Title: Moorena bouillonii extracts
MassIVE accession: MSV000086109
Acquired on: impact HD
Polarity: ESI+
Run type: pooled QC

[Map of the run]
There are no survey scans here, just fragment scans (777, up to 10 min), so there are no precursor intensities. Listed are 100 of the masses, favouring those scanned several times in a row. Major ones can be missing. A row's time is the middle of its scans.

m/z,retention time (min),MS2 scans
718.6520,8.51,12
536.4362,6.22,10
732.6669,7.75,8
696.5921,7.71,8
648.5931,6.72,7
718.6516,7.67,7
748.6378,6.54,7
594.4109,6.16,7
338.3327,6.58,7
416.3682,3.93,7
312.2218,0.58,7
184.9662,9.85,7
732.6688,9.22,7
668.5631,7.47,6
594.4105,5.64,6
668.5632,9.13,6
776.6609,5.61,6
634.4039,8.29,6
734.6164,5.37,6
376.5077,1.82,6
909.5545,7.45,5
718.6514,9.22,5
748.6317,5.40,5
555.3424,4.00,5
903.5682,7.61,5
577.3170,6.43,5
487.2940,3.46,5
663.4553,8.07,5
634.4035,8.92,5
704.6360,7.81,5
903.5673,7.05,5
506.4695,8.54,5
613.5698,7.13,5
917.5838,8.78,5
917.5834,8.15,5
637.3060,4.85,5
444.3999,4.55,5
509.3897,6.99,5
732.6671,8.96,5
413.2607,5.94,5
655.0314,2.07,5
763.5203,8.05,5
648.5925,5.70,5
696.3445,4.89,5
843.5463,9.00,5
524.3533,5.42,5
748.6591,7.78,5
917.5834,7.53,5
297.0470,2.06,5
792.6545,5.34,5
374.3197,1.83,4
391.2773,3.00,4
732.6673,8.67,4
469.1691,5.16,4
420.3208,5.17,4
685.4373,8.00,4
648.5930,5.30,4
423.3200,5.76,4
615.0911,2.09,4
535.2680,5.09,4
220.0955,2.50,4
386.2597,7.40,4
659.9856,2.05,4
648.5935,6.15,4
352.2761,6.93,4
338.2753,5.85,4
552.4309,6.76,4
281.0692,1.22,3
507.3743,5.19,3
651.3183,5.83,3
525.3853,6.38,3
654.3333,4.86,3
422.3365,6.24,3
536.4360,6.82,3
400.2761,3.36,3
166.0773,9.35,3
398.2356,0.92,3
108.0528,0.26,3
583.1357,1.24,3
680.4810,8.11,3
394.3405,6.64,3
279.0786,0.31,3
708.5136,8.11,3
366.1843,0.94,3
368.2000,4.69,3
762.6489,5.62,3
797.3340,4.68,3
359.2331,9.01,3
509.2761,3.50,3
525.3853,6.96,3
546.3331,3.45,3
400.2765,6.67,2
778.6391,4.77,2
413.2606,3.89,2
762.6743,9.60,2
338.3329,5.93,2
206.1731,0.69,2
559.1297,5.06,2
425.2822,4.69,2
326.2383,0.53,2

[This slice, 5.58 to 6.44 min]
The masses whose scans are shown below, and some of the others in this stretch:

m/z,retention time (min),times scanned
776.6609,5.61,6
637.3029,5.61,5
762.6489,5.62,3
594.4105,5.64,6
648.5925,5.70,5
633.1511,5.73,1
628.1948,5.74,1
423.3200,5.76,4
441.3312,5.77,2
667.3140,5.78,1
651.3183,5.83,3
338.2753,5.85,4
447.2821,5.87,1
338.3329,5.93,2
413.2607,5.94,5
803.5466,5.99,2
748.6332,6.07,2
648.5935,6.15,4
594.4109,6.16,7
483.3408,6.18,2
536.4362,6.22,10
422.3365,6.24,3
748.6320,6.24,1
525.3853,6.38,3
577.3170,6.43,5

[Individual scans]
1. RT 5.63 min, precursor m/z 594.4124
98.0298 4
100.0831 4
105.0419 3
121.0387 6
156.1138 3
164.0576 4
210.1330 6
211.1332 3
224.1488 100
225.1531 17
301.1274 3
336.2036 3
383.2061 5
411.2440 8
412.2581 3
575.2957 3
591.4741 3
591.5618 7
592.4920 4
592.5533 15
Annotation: Formula candidates: C32H56N3O7+ 0.09. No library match.

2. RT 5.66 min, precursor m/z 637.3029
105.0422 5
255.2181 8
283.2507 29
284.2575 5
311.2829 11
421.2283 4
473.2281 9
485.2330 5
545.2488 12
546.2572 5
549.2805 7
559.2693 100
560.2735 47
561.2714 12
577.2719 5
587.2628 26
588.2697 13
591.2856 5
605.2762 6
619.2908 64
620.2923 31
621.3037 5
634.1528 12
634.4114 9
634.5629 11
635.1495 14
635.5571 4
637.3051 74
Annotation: Losses from the precursor: H2O to 619.2908. Fragment formulas: 619.2908 C37H39N4O5+, 605.2762 C36H37N4O5+, 559.2693 C35H35N4O3+, 255.2181 C13H27N4O+. Ion C37H41N4O6+, likely [M+H]+ of C37H40N4O6; structure open. (p = 0.83) Likely class: Tetrapyrroles and derivatives.

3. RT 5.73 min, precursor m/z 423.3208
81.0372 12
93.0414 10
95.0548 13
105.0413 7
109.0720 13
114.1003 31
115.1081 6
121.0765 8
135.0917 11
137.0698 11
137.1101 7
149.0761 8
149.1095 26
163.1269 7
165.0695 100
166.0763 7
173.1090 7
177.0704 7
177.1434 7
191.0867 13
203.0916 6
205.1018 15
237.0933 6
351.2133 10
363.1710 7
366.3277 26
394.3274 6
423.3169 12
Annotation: By mass alone: 135.0917 C8H11N2+, 121.0765 C7H9N2+. No formula scored well. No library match.

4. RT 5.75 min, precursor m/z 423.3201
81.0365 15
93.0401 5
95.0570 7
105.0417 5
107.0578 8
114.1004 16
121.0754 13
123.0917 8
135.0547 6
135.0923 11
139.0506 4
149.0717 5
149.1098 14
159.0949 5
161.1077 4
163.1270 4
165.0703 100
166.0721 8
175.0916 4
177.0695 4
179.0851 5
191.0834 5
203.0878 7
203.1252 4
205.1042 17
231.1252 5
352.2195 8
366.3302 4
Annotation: By mass alone: 165.0703 C13H9+, 123.0917 C7H11N2+, 121.0754 C7H9N2+. No formula scored well. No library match.

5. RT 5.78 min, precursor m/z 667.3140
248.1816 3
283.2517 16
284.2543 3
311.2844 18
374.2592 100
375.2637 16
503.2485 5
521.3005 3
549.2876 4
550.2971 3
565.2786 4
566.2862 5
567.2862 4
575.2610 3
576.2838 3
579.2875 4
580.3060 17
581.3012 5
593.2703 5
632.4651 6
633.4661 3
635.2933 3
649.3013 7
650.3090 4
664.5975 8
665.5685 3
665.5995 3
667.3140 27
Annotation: Assigned product ions: 649.3013 C38H41N4O6+, 581.3012 C36H41N2O5+, 580.3060 C37H42NO5+, 579.2875 C36H39N2O5+, 567.2862 C35H39N2O5+, 374.2592 C25H32N3+. Best ion formula, uncertain: C38H43N4O7+. (p = 0.65)

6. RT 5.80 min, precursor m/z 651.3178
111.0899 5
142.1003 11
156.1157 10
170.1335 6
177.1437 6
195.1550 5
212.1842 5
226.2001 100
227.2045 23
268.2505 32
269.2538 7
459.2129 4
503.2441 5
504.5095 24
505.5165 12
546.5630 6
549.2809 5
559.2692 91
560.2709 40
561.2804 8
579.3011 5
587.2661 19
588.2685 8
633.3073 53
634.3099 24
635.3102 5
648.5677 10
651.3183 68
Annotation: Losses from the precursor: H2O to 633.3073. The ion is C38H43N4O6+. A better scan would help confirm this.

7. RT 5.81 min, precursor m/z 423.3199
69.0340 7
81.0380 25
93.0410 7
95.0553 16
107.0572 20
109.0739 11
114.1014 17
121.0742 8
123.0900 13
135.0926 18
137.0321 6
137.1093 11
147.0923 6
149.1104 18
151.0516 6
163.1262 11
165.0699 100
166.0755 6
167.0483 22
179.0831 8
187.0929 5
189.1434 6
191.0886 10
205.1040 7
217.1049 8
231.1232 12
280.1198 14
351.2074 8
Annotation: By mass alone: 147.0923 C9H11N2+, 69.0340 C4H5O+. No formula scored well. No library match.

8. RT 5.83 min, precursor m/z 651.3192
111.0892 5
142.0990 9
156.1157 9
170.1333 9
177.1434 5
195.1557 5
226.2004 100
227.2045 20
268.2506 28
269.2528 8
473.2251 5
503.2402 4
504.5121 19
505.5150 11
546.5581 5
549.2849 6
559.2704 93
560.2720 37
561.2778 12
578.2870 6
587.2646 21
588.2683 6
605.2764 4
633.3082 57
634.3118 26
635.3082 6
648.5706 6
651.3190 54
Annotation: Losses from the precursor: H2O to 633.3082. Best ion formula, uncertain: C38H43N4O6+. A better scan would help confirm this.

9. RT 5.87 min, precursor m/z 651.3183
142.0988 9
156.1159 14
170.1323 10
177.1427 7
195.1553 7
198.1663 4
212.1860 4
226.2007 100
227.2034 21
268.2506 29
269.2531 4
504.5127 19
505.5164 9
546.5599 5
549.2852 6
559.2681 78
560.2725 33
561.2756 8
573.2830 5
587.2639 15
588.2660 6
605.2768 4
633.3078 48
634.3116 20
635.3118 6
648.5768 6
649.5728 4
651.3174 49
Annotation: Losses from the precursor: H2O to 633.3078. Best ion formula, uncertain: C38H43N4O6+. A better scan would help confirm this.

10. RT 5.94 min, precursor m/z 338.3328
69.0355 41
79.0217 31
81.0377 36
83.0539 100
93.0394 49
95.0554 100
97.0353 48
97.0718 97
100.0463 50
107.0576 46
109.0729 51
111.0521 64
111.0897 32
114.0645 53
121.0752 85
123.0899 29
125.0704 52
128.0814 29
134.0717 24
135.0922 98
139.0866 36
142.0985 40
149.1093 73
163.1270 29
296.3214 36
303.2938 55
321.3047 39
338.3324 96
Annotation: Losses from the precursor: NH3 to 321.3047, C2H2O to 296.3214. By mass alone: 135.0922 C8H11N2+, 128.0814 C5H10N3O+. No formula scored well. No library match.

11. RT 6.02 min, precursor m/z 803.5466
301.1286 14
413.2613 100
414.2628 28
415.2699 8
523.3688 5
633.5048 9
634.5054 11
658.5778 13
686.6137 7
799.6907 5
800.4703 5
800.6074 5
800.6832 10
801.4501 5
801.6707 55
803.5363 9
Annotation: Fragment formulas: 415.2699 C22H39O7+, 301.1286 C14H21O7+. Best ion formula, uncertain: C48H76NaO8+. Much of the strong signal is not assigned to this ion.

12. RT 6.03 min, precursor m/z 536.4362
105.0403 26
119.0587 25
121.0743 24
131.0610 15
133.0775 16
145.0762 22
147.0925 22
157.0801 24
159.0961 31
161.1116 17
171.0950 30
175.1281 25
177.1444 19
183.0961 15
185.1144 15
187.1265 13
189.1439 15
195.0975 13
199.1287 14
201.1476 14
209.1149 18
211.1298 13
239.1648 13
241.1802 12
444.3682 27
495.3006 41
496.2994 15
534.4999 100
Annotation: By mass alone: 145.0762 C9H9N2+. No formula scored well. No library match.

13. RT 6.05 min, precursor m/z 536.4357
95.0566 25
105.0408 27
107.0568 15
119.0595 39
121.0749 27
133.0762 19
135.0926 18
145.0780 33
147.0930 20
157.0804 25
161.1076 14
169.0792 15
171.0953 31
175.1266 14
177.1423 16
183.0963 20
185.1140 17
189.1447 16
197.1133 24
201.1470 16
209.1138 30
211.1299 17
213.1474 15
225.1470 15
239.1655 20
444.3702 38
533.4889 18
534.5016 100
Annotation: By mass alone: 161.1076 C10H13N2+, 133.0762 C8H9N2+. No formula scored well. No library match.

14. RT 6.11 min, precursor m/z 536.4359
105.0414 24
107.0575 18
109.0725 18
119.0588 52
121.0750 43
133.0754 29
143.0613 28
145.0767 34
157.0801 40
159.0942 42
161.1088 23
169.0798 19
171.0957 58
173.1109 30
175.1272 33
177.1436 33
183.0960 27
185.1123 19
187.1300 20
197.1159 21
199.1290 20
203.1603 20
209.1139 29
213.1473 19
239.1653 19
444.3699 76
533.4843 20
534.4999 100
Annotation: By mass alone: 133.0754 C8H9N2+. No formula scored well. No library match.

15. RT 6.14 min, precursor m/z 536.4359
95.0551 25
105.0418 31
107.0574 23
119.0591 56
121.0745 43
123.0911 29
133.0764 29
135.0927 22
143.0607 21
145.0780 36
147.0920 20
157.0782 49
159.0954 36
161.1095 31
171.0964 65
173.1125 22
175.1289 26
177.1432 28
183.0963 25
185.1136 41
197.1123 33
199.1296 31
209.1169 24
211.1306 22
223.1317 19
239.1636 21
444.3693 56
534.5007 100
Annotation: By mass alone: 147.0920 C9H11N2+, 143.0607 C9H7N2+, 133.0764 C8H9N2+, 123.0911 C7H11N2+. No formula scored well. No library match.

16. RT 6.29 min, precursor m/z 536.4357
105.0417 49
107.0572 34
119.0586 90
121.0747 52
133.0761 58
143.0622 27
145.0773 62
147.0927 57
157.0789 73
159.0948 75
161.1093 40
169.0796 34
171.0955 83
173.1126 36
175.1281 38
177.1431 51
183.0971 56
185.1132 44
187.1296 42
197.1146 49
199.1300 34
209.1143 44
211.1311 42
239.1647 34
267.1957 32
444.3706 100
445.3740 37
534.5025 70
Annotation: By mass alone: 133.0761 C8H9N2+. No formula scored well. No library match.

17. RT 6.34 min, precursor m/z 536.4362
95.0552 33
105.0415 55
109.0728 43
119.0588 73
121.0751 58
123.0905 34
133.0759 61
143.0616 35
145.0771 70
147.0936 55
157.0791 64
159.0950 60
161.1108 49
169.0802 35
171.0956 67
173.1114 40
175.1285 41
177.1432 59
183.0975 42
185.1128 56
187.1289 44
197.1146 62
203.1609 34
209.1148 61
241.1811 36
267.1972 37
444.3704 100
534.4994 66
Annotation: By mass alone: 133.0759 C8H9N2+. No formula scored well. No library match.

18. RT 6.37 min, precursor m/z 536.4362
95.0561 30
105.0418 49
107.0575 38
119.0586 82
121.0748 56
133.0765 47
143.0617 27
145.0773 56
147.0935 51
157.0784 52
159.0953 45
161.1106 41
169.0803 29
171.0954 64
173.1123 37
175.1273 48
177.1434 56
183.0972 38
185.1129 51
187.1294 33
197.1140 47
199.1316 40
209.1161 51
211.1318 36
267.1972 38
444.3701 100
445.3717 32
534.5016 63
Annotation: By mass alone: 133.0765 C8H9N2+. No formula scored well. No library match.

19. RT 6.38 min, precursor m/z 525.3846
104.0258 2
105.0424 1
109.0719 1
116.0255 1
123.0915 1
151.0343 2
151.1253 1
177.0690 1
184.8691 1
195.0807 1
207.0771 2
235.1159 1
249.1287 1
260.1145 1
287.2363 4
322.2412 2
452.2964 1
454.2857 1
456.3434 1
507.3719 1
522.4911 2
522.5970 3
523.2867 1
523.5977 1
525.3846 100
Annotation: Losses from the precursor: H2O to 507.3719. By mass alone: 123.0915 C7H11N2+. No formula scored well. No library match.

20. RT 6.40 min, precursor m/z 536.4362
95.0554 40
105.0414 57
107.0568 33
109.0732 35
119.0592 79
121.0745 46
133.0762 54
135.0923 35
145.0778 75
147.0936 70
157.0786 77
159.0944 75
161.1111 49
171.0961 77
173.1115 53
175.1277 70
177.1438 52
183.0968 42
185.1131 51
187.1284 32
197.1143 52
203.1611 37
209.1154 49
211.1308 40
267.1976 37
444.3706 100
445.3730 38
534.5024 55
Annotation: By mass alone: 135.0923 C8H11N2+, 133.0762 C8H9N2+. No formula scored well. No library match.

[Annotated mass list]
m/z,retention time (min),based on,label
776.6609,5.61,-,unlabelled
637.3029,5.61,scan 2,probably C37H40N4O6 [M+H]+
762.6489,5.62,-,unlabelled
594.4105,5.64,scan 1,unlabelled
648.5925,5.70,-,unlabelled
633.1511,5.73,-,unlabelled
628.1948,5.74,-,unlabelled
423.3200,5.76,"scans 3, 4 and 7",unlabelled
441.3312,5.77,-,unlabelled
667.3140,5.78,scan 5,tentatively C38H43N4O7+
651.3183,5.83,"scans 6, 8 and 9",probably C38H43N4O6+
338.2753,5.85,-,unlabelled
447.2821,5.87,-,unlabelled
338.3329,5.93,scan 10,unlabelled
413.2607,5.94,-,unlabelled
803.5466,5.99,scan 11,tentatively C48H76NaO8+ (the spectrum may be mixed)
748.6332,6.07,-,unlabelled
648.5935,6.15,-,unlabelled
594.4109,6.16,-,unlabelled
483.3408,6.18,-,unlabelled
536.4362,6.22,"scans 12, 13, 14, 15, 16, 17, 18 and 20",unlabelled
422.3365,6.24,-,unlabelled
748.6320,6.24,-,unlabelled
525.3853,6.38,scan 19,unlabelled
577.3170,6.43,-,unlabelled